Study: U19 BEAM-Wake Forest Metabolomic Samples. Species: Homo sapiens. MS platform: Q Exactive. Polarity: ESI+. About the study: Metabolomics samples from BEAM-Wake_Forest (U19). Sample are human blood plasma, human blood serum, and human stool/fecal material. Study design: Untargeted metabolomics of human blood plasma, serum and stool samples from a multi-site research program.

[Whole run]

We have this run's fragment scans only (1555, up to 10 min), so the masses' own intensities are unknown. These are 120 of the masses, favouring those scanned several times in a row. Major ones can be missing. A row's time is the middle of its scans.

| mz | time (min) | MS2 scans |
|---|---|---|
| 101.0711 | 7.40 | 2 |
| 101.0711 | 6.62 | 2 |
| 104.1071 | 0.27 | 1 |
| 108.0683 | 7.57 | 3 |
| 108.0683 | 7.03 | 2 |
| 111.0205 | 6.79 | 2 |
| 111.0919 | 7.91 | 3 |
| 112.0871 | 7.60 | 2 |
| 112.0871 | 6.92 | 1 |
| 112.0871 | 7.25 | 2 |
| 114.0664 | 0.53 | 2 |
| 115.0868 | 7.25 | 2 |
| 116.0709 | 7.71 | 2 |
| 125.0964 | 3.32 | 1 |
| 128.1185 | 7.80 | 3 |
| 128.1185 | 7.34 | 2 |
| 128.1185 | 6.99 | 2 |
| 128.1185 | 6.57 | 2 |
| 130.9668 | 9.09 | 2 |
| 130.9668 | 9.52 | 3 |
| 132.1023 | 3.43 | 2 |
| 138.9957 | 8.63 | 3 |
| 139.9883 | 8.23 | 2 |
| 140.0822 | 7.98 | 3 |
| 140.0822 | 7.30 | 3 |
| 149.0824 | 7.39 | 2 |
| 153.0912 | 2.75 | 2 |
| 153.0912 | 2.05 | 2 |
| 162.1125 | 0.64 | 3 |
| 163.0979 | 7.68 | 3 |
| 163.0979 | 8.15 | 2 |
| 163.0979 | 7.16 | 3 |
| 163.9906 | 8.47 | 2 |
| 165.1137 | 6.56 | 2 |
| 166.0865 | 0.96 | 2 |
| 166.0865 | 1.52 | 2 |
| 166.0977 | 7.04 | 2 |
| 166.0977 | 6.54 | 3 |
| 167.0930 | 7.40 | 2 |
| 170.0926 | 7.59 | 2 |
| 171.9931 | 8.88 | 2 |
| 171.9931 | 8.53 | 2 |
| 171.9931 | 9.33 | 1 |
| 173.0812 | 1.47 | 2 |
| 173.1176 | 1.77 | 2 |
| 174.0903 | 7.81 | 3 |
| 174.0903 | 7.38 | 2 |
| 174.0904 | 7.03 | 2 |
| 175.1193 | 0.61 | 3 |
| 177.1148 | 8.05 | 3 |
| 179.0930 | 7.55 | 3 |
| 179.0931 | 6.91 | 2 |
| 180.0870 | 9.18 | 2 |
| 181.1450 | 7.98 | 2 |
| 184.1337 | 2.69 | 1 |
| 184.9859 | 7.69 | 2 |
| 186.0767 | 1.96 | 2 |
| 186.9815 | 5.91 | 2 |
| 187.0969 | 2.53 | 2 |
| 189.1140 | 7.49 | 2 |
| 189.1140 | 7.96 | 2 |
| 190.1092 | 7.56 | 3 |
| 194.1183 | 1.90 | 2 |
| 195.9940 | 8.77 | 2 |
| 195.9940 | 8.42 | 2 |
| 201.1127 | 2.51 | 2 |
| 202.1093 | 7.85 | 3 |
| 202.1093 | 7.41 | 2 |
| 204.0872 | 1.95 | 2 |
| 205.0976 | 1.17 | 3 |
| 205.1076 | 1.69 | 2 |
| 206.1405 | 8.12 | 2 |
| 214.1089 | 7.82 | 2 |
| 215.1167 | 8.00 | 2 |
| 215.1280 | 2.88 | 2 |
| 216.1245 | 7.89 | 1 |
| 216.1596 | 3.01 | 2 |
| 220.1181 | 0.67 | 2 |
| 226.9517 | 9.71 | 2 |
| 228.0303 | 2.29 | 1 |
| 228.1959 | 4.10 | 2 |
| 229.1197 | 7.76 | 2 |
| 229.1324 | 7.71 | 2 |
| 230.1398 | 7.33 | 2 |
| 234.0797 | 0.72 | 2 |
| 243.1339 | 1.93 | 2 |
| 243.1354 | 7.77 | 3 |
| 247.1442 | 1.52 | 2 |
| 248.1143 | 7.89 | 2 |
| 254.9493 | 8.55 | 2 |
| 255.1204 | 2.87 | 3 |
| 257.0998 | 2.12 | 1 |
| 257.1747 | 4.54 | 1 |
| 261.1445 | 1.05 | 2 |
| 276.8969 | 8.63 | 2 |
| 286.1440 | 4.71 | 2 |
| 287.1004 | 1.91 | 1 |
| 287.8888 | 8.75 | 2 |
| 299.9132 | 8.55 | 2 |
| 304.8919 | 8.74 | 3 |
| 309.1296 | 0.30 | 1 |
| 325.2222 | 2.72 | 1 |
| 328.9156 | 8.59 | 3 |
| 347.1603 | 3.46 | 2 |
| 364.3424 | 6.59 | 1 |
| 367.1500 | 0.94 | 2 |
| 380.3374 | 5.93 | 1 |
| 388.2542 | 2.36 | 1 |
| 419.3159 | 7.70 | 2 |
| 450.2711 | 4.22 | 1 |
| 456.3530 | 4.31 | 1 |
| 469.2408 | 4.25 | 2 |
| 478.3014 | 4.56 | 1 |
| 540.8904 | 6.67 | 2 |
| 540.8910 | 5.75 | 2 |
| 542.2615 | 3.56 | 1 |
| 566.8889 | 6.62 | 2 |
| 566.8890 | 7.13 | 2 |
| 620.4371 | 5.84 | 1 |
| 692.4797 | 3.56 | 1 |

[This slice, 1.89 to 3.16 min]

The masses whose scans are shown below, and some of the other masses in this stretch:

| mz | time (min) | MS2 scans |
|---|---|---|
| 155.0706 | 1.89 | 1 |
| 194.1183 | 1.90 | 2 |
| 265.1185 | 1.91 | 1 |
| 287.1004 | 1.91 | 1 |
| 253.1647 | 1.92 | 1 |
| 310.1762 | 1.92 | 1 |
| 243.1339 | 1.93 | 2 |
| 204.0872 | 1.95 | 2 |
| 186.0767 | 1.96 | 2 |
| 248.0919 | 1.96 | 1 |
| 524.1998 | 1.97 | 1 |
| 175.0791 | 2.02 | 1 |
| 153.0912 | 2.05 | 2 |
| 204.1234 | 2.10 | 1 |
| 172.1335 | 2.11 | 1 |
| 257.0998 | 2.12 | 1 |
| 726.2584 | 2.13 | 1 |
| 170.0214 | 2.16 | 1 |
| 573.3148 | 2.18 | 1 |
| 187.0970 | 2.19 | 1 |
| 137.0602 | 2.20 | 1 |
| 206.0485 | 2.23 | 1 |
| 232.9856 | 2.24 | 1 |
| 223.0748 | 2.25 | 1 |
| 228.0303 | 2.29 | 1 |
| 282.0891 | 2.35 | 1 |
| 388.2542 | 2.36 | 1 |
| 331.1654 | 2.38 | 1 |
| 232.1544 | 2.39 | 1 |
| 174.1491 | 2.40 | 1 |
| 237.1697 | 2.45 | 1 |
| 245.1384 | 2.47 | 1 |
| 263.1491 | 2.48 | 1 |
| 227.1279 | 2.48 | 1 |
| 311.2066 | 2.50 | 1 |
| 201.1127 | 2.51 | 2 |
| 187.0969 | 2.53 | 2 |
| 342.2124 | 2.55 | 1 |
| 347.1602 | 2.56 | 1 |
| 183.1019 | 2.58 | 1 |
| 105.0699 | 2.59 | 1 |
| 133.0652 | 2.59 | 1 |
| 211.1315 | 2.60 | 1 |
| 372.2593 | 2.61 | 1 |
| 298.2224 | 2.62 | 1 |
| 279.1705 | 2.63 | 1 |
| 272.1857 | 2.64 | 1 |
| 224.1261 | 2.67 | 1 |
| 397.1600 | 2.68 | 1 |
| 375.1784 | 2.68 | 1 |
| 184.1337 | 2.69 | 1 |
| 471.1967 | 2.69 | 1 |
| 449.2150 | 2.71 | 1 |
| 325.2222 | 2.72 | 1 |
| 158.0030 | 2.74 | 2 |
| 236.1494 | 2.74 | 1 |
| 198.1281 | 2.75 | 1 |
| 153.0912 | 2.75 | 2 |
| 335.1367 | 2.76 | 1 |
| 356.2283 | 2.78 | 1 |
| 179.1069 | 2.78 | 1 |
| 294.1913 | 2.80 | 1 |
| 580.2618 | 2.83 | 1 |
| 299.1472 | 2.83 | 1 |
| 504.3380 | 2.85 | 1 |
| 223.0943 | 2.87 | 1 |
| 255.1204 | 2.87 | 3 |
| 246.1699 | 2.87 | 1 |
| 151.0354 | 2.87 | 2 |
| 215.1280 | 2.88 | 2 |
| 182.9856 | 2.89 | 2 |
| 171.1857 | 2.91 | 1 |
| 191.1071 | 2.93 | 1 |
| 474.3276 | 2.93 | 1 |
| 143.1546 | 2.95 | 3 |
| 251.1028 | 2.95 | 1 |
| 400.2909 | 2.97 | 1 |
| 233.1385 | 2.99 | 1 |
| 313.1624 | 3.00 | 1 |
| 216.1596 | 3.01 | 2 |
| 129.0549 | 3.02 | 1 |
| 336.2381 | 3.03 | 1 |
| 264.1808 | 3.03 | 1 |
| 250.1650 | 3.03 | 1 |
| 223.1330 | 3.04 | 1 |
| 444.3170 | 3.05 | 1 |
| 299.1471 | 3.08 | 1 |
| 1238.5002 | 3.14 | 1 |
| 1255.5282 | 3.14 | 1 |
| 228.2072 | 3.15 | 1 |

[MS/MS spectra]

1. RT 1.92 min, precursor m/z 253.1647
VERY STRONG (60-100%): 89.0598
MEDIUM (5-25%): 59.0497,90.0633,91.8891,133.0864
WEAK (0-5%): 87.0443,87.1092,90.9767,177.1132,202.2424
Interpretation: Likely formula C11H24O6 ([M+H]+, ion C11H25O6+). Estimated probability 0.97.
Candidates for C11H24O6 [M+H]+, with the chance of each: CC(CO)OCCOCCOCCOCCO (in silico): 0.11; something else: 0.89
Peak assignments: m/z 59.0497 C3H7O+; m/z 87.0443 C4H7O2+; m/z 89.0598 C4H9O2+; m/z 133.0864 C6H13O3+; m/z 177.1132 C8H17O4+

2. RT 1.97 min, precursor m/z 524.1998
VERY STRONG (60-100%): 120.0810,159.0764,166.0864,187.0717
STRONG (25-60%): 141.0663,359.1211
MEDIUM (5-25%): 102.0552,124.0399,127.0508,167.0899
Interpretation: Likely formula C22H29N5O10 ([M+H]+, ion C22H30N5O10+). Estimated probability 0.96. Likely class: Polypeptides.
Peak assignments: m/z 102.0552 C4H8NO2+; m/z 120.0810 C8H10N+; m/z 124.0399 C6H6NO2+; m/z 127.0508 C5H7N2O2+; m/z 141.0663 C6H9N2O2+; m/z 159.0764 C6H11N2O3+; m/z 166.0864 C9H12NO2+; m/z 187.0717 C7H11N2O4+; m/z 359.1211 C13H19N4O8+

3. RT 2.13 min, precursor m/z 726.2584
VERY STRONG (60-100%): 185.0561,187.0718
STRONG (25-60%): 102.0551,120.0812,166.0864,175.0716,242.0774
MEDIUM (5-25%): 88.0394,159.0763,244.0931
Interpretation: Likely formula C29H39N7O15 ([M+H]+, ion C29H40N7O15+). Estimated probability 0.95.
Peak assignments: m/z 88.0394 C3H6NO2+; m/z 102.0551 C4H8NO2+; m/z 120.0812 C8H10N+; m/z 159.0763 C6H11N2O3+; m/z 166.0864 C9H12NO2+; m/z 175.0716 C6H11N2O4+; m/z 185.0561 C7H9N2O4+; m/z 187.0718 C7H11N2O4+; m/z 242.0774 C9H12N3O5+; m/z 244.0931 C9H14N3O5+

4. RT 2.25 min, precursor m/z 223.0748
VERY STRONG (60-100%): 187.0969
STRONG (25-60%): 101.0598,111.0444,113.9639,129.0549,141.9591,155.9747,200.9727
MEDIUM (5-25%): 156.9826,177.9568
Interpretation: Small ions: 129.0549 C6H9O3+, 101.0598 C5H9O2+. No confident formula. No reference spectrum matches.

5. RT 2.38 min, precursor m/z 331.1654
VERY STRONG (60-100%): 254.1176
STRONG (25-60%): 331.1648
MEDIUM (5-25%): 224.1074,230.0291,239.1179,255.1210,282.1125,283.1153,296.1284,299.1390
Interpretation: Likely formula C18H22N2O4 ([M+H]+, ion C18H23N2O4+). Estimated probability 0.80.
Peak assignments: m/z 224.1074 C15H14NO+; m/z 239.1179 C15H15N2O+; m/z 254.1176 C16H16NO2+; m/z 282.1125 C17H16NO3+; m/z 296.1284 C18H18NO3+; m/z 299.1390 C17H19N2O3+; m/z 331.1648 precursor

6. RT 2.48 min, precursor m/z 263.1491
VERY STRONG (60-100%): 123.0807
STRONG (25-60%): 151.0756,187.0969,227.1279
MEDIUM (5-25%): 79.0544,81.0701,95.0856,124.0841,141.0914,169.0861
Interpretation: Likely formula C12H22O6 ([M+H]+, ion C12H23O6+). Estimated probability 0.99.
Peak assignments: m/z 79.0544 C6H7+; m/z 81.0701 C6H9+; m/z 95.0856 C7H11+; m/z 123.0807 C8H11O+; m/z 141.0914 C8H13O2+; m/z 151.0756 C9H11O2+; m/z 169.0861 C9H13O3+; m/z 187.0969 C9H15O4+; m/z 227.1279 C12H19O4+

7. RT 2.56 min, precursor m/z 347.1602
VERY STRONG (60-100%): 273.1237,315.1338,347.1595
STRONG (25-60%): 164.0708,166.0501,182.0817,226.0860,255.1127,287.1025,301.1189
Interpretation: Likely formula C18H22N2O5 ([M+H]+, ion C18H23N2O5+). Estimated probability 0.70.
Peak assignments: m/z 164.0708 C9H10NO2+; m/z 166.0501 C8H8NO3+; m/z 182.0817 C9H12NO3+; m/z 226.0860 C14H12NO2+; m/z 255.1127 C15H15N2O2+; m/z 273.1237 C15H17N2O3+; m/z 287.1025 C15H15N2O4+; m/z 301.1189 C16H17N2O4+; m/z 315.1338 C17H19N2O4+; m/z 347.1595 precursor

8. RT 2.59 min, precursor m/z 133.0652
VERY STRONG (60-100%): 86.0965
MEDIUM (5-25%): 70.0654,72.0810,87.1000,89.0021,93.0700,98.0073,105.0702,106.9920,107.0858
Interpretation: Small ions: 105.0702 C8H9+, 93.0700 C7H9+, 86.0965 C5H12N+, 72.0810 C4H10N+, 70.0654 C4H8N+. Often a marker: 86.0965 (leucine or isoleucine immonium); isomers are possible. No confident formula. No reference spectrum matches.

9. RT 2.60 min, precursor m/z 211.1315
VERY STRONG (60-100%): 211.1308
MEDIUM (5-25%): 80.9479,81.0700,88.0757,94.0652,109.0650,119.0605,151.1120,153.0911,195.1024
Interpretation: Small ions: 151.1120 C10H15O+, 109.0650 C7H9O+, 88.0757 C4H10NO+, 81.0700 C6H9+. No confident formula. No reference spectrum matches.

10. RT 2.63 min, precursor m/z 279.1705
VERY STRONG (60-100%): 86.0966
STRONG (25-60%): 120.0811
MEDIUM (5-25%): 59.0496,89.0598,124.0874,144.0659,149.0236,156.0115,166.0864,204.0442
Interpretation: Tentatively H-Leu-Phe-OH, CC(C)CC(N)C(=O)NC(Cc1ccccc1)C(=O)O or a related isomer (C15H22N2O3, [M+H]+). Estimated probability 0.60.
Candidates for C15H22N2O3 [M+H]+, with the chance of each: H-Leu-Phe-OH, CC(C)CC(N)C(=O)NC(Cc1ccccc1)C(=O)O: 0.09; H-Phe-Leu-OH, CC(C)CC(NC(=O)C(N)Cc1ccccc1)C(=O)O: 0.06; H-Ile-Phe, CCC(C)C(N)C(=O)NC(Cc1ccccc1)C(=O)O: 0.05; something else: 0.80
Peak assignments: m/z 59.0496 C3H7O+; m/z 86.0966 C5H12N+; m/z 120.0811 C8H10N+; m/z 144.0659 C6H10NO3+; m/z 149.0236 C8H5O3+; m/z 166.0864 C9H12NO2+

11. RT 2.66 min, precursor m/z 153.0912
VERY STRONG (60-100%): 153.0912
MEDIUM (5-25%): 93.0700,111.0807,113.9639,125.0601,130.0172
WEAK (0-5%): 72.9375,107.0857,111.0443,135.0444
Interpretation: Likely formula C9H12O2 ([M+H]+, ion C9H13O2+).

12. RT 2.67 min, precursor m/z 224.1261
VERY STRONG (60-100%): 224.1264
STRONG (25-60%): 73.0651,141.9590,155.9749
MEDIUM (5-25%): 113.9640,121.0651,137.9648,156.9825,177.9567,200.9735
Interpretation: Ion formula C10H19NNaO3+; adduct and structure open. This ion alone may not settle the call. Some main peaks are unassigned, so the spectrum may be mixed.

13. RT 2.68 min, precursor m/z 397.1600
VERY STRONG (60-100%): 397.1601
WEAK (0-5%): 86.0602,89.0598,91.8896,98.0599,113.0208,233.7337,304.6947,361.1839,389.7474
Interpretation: Losses from the precursor: HCl to 361.1839. Small ions: 98.0599 C5H8NO+, 89.0598 C4H9O2+, 86.0602 C4H8NO+. Often a marker: 89.0598 (polyethylene glycol unit); isomers are possible. No confident formula. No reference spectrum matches.

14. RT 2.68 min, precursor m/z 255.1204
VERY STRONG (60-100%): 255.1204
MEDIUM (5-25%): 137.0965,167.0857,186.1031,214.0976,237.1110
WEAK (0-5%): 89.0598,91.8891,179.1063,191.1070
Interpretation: Losses from the precursor: H2O to 237.1110. Small ions: 89.0598 C4H9O2+. Often a marker: 89.0598 (polyethylene glycol unit); isomers are possible. No confident formula. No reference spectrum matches.

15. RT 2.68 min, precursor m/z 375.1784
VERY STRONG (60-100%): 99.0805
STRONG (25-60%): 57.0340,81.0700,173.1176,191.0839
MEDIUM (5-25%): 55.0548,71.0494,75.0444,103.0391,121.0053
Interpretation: Small ions: 173.1176 C9H17O3+, 103.0391 C4H7O3+, 99.0805 C6H11O+, 81.0700 C6H9+, 75.0444 C3H7O2+, 71.0494 C4H7O+, 57.0340 C3H5O+, 55.0548 C4H7+. Candidate ion formulas, none certain: C14H32O9P+ 0.19. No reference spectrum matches.

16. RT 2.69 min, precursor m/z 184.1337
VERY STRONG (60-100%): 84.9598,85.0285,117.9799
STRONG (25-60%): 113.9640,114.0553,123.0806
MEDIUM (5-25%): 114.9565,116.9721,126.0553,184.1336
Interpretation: Tentative composition C10H18NO2+.

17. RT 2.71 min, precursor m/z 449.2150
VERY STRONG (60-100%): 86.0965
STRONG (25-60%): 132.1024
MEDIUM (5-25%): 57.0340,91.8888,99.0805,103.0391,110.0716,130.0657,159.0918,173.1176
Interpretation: Small ions: 173.1176 C9H17O3+, 159.0918 C10H11N2+, 132.1024 C6H14NO2+, 130.0657 C9H8N+, 110.0716 C5H8N3+, 103.0391 C4H7O3+, 99.0805 C6H11O+, 86.0965 C5H12N+, 57.0340 C3H5O+. Often a marker: 110.0716 (histidine immonium), 86.0965 (leucine or isoleucine immonium); isomers are possible. Candidate ion formulas, none certain: C20H29N6O6+ 0.09. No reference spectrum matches.

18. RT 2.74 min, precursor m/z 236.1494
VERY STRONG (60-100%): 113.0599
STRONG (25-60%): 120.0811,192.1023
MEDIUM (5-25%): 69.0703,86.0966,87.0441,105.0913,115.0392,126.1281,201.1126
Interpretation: Tentative composition C10H22NO5+. Estimated probability 0.80.
Peak assignments: m/z 69.0703 C5H9+; m/z 86.0966 C5H12N+; m/z 87.0441 C4H7O2+; m/z 105.0913 C5H13O2+; m/z 113.0599 C6H9O2+; m/z 115.0392 C5H7O3+; m/z 120.0811 C8H10N+; m/z 126.1281 C8H16N+; m/z 201.1126 C10H17O4+

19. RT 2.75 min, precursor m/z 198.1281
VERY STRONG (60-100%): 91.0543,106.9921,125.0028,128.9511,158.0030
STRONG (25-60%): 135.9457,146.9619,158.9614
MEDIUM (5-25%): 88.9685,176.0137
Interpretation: Tentative composition C14H16N+. Some main peaks are unassigned, so the spectrum may be mixed.

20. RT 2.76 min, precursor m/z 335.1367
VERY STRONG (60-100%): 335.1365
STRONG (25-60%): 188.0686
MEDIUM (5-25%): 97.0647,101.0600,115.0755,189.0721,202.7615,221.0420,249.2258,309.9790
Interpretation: Likely formula C18H20N2O3 ([M+Na]+, ion C18H20N2NaO3+). Estimated probability 0.82.
Candidates for C18H20N2O3 [M+Na]+, with the chance of each: Phe-Phe, NC(Cc1ccccc1)C(=O)NC(Cc1ccccc1)C(=O)O: 0.47; something else: 0.53
Peak assignments: m/z 97.0647 C6H9O+; m/z 101.0600 C5H9O2+; m/z 115.0755 C6H11O2+; m/z 188.0686 C9H11NNaO2+; m/z 335.1365 precursor

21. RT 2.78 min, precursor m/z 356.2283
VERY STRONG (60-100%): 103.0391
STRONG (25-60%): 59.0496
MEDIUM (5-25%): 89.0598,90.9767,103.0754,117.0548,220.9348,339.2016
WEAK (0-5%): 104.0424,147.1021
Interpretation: Tentatively CCOC(=O)COCCOCCOCCOCCOCCOC or a related isomer (C15H30O8, [M+NH4]+). Estimated probability 0.51.
Candidates for C15H30O8 [M+NH4]+, with the chance of each: CCOCCOCCOCCOCCOCCOCC(=O)OC: 0.06; CCOC(=O)COCCOCCOCCOCCOCCOC: 0.06; something else: 0.88
Peak assignments: m/z 59.0496 C3H7O+; m/z 89.0598 C4H9O2+; m/z 103.0391 C4H7O3+; m/z 103.0754 C5H11O2+; m/z 117.0548 C5H9O3+; m/z 147.1021 C7H15O3+; m/z 339.2016 C15H31O8+

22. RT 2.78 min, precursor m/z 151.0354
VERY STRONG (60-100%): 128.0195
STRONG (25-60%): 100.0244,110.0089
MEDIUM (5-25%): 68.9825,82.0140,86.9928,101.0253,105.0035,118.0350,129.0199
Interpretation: Reads as magnesium adduct ion (MgC5H7N2O2+). Estimated probability 0.79.

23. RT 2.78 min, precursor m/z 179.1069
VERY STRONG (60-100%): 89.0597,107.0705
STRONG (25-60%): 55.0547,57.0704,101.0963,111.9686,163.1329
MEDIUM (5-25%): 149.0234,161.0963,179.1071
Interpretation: Ion formula C11H15O2+; adduct and structure open. Possibly formed in the source.

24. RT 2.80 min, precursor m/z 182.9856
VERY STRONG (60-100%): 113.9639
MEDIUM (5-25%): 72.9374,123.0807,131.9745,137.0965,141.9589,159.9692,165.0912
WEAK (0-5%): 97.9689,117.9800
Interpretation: Reads as inorganic or metal-containing ion. Estimated probability 0.80.

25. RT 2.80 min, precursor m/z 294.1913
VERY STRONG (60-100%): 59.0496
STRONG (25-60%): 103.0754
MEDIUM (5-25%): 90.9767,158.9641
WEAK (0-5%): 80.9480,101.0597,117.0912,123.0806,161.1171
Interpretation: Tentative composition C13H28NO6+. Estimated probability 0.57.
Candidates for C13H24O6 [M+NH4]+, with the chance of each: C#COCCOCCOCCOCCOCCOC: 0.10; something else: 0.90
Peak assignments: m/z 59.0496 C3H7O+; m/z 103.0754 C5H11O2+; m/z 117.0912 C6H13O2+; m/z 161.1171 C8H17O3+

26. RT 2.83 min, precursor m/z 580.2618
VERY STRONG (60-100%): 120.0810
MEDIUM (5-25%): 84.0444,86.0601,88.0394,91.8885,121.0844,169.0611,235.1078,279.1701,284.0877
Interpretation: Likely formula C26H37N5O10 ([M+H]+, ion C26H38N5O10+). Estimated probability 0.96.
Candidates for C26H37N5O10 [M+H]+, with the chance of each: CC(C)CC(NC(=O)C(Cc1ccccc1)NC(=O)C(CC(=O)O)NC(=O)CNC(=O)C(N)CCC(=O)O)C(=O)O (in silico): 0.06; CCC(C)C(NC(=O)C(Cc1ccccc1)NC(=O)C(CC(=O)O)NC(=O)CNC(=O)C(N)CCC(=O)O)C(=O)O (in silico): 0.04; something else: 0.90
Peak assignments: m/z 84.0444 C4H6NO+; m/z 86.0601 C4H8NO+; m/z 88.0394 C3H6NO2+; m/z 120.0810 C8H10N+; m/z 169.0611 C7H9N2O3+; m/z 235.1078 C12H15N2O3+; m/z 279.1701 C15H23N2O3+; m/z 284.0877 C11H14N3O6+

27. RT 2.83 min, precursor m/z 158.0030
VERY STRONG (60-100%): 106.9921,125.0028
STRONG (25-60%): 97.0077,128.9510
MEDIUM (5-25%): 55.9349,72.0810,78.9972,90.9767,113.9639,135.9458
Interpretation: No confident formula. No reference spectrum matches.

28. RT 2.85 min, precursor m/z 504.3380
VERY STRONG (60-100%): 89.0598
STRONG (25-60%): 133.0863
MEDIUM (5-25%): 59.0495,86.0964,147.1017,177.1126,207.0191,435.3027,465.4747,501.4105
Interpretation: Likely formula C22H46O11 ([M+NH4]+, ion C22H50NO11+). Estimated probability 0.89. Likely class: Organooxygen compounds.
Candidates for C22H46O11 [M+NH4]+, with the chance of each: CCOCCOCCOCCOCCOCCOCCOCCOCCOCCOCCO: 0.13; OCCOCCOCCOCCOCCCCOCCOCCOCCOCCOCCO: 0.05; something else: 0.82
Peak assignments: m/z 59.0495 C3H7O+; m/z 89.0598 C4H9O2+; m/z 133.0863 C6H13O3+; m/z 147.1017 C7H15O3+; m/z 177.1126 C8H17O4+

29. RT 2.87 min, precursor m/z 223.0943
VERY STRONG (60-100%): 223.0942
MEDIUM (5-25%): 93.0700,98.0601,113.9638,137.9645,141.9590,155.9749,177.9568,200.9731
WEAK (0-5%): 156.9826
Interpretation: Reads as inorganic or metal-containing ion. Estimated probability 0.80.

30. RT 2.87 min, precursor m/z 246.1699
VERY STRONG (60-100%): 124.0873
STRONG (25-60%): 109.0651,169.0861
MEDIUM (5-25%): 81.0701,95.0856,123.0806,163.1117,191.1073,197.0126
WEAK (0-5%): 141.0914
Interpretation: Likely formula C12H20O4 ([M+NH4]+, ion C12H24NO4+).

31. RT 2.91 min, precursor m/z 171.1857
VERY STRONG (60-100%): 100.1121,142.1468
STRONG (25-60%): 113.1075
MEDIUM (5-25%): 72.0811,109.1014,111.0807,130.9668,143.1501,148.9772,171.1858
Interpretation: Likely formula C10H22N2 ([M+H]+, ion C10H23N2+). Estimated probability 0.87.
Candidates for C10H22N2 [M+H]+, with the chance of each: N,N,N',N'-tetraethylethene-1,2-diamine, CCN(C=CN(CC)CC)CC: 0.17; something else: 0.83
Peak assignments: m/z 72.0811 C4H10N+; m/z 100.1121 C6H14N+; m/z 113.1075 C6H13N2+; m/z 171.1858 precursor

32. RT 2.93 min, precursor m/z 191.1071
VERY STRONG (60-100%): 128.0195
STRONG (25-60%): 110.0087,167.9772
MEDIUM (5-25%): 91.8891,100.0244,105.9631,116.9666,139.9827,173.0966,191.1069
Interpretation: Losses from the precursor: H2O to 173.0966. No confident formula. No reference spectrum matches.

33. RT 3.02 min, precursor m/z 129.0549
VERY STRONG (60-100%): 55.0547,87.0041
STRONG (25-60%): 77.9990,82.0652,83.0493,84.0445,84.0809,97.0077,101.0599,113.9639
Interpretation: Losses from the precursor: CO to 101.0599, CH2O2 to 83.0493, C2H2O3 to 55.0547. Small ions: 101.0599 C5H9O2+, 84.0445 C4H6NO+, 83.0493 C5H7O+, 55.0547 C4H7+. Often a marker: 84.0445 (glutamate or glutamine fragment); isomers are possible. No confident formula. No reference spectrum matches.

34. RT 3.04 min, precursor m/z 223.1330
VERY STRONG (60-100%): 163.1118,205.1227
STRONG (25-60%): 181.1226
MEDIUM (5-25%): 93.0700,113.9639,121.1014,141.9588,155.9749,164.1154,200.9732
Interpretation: Likely formula C13H18O3 ([M+H]+, ion C13H19O3+). Estimated probability 0.93.
Peak assignments: m/z 93.0700 C7H9+; m/z 121.1014 C9H13+; m/z 163.1118 C11H15O+; m/z 181.1226 C11H17O2+; m/z 205.1227 C13H17O2+

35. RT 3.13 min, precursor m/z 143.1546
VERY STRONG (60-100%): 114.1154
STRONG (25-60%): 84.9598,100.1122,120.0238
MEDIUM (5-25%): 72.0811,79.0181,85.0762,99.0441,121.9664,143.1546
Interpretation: Likely formula C8H18N2 ([M+H]+, ion C8H19N2+). Estimated probability 0.84.
Peak assignments: m/z 72.0811 C4H10N+; m/z 85.0762 C4H9N2+; m/z 100.1122 C6H14N+; m/z 143.1546 precursor

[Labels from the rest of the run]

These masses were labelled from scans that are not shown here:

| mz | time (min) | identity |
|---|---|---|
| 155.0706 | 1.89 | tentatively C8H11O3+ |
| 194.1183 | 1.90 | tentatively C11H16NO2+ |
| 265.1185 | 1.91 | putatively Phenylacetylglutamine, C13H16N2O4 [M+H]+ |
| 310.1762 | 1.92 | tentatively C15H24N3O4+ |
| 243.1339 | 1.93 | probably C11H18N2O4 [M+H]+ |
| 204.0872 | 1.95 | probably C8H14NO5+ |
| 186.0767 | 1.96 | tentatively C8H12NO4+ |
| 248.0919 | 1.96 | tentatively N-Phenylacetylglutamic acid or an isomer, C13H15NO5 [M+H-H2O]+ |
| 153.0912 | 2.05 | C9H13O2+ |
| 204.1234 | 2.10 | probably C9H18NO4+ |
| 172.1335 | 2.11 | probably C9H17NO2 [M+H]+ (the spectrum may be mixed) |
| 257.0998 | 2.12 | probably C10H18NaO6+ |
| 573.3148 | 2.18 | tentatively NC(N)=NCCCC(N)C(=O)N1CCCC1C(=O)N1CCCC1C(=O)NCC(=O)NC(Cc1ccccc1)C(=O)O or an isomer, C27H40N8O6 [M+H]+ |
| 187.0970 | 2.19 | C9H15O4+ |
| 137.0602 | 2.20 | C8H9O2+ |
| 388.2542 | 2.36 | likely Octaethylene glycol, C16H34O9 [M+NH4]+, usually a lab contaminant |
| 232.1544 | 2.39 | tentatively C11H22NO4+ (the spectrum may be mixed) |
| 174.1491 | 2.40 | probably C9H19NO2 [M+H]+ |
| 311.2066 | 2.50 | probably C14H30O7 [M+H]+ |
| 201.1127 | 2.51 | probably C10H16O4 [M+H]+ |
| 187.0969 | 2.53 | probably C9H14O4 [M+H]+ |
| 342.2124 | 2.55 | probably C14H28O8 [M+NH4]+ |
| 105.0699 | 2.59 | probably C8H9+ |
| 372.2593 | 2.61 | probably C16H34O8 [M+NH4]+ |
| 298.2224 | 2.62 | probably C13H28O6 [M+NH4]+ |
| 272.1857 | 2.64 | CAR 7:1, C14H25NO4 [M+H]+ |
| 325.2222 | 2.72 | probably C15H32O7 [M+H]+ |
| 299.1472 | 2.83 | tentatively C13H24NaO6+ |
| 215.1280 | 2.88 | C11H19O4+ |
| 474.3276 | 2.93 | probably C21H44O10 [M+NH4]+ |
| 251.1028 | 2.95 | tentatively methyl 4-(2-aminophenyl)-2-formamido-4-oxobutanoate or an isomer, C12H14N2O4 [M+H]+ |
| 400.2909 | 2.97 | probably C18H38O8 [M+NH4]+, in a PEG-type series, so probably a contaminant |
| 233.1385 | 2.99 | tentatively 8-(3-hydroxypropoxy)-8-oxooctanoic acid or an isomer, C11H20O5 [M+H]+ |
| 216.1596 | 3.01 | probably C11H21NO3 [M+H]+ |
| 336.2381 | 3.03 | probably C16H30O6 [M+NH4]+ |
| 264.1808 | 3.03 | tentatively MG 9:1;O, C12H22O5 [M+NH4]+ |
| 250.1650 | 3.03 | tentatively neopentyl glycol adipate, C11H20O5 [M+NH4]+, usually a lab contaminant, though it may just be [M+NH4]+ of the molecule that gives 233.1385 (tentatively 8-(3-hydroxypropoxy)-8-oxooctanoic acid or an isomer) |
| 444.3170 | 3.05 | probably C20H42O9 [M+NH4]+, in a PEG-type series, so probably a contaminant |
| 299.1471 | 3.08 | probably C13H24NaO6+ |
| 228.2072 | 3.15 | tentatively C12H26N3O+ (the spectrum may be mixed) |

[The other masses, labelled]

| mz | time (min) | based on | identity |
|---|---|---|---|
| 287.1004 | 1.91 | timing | probably [M+Na]+ of the molecule that gives 265.1185 (putatively Phenylacetylglutamine) |
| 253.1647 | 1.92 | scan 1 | probably C11H24O6 [M+H]+ |
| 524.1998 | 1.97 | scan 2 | probably C22H29N5O10 [M+H]+ |
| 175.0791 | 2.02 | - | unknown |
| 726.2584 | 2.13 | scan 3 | probably C29H39N7O15 [M+H]+ |
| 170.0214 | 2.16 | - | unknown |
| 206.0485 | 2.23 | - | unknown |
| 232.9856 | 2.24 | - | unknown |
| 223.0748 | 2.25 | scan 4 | unknown |
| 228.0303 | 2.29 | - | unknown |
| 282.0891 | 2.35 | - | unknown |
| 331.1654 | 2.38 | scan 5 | probably C18H22N2O4 [M+H]+ |
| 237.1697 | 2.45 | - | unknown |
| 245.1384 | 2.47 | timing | probably [M+H-H2O]+ of the molecule that gives 263.1491 (C12H22O6) |
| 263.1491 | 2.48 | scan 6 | probably C12H22O6 [M+H]+ |
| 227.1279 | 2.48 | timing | probably [M+H-2H2O]+ of the molecule that gives 263.1491 (C12H22O6) |
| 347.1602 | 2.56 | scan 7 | probably C18H22N2O5 [M+H]+ |
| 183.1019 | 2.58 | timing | probably [M+H-H2O]+ of the molecule that gives 201.1127 (C10H16O4) |
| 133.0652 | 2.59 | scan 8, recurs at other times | unknown (perhaps background, or a peak's tail) |
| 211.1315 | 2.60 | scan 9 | unknown |
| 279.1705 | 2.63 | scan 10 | tentatively H-Leu-Phe-OH or an isomer, C15H22N2O3 [M+H]+ |
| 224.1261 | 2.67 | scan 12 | probably C10H19NNaO3+ (the spectrum may be mixed) |
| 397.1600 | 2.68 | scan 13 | unknown |
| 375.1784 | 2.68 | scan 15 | unknown |
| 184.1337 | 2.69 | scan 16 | tentatively C10H18NO2+ |
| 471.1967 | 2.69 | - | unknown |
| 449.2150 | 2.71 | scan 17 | unknown |
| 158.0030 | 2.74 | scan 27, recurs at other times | unknown (perhaps background, or a peak's tail) |
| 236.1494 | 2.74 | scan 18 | tentatively C10H22NO5+ |
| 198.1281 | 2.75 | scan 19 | tentatively C14H16N+ (the spectrum may be mixed) |
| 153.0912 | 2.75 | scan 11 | probably C9H12O2 [M+H]+ |
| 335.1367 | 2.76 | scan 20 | probably C18H20N2O3 [M+Na]+ |
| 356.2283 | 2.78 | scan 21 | tentatively CCOC(=O)COCCOCCOCCOCCOCCOC or an isomer, C15H30O8 [M+NH4]+, usually a lab contaminant |
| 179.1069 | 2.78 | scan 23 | probably C11H15O2+ |
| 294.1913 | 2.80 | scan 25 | tentatively C13H28NO6+ |
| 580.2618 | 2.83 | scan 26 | probably C26H37N5O10 [M+H]+ |
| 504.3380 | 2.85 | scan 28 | probably C22H46O11 [M+NH4]+ |
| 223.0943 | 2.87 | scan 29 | probably an inorganic or metal-containing ion |
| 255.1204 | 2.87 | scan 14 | unknown |
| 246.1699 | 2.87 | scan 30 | probably C12H20O4 [M+NH4]+ |
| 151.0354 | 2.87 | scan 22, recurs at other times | probably a magnesium adduct ion (perhaps background, or a peak's tail) |
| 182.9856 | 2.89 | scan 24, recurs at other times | probably an inorganic or metal-containing ion (perhaps background, or a peak's tail) |
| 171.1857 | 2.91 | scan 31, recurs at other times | probably C10H22N2 [M+H]+ (perhaps background, or a peak's tail) |
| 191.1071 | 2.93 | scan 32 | unknown |
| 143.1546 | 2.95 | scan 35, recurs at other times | probably C8H18N2 [M+H]+ (perhaps background, or a peak's tail) |
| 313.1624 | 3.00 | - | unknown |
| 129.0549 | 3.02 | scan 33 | unknown |
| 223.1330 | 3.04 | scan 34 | probably C13H18O3 [M+H]+ |
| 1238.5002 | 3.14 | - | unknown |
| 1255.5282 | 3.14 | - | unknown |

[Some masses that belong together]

- At 1.91 min, 2 masses probably come from one molecule, putatively Phenylacetylglutamine (C13H16N2O4): 265.1185 [M+H]+ and 287.1004 [M+Na]+.
- At 2.48 min, 3 masses probably come from one molecule, C12H22O6: 263.1491 [M+H]+, 245.1384 [M+H-H2O]+ and 227.1279 [M+H-2H2O]+.
- At 2.51 min, 2 masses probably come from one molecule, C10H16O4: 201.1127 [M+H]+ and 183.1019 [M+H-H2O]+.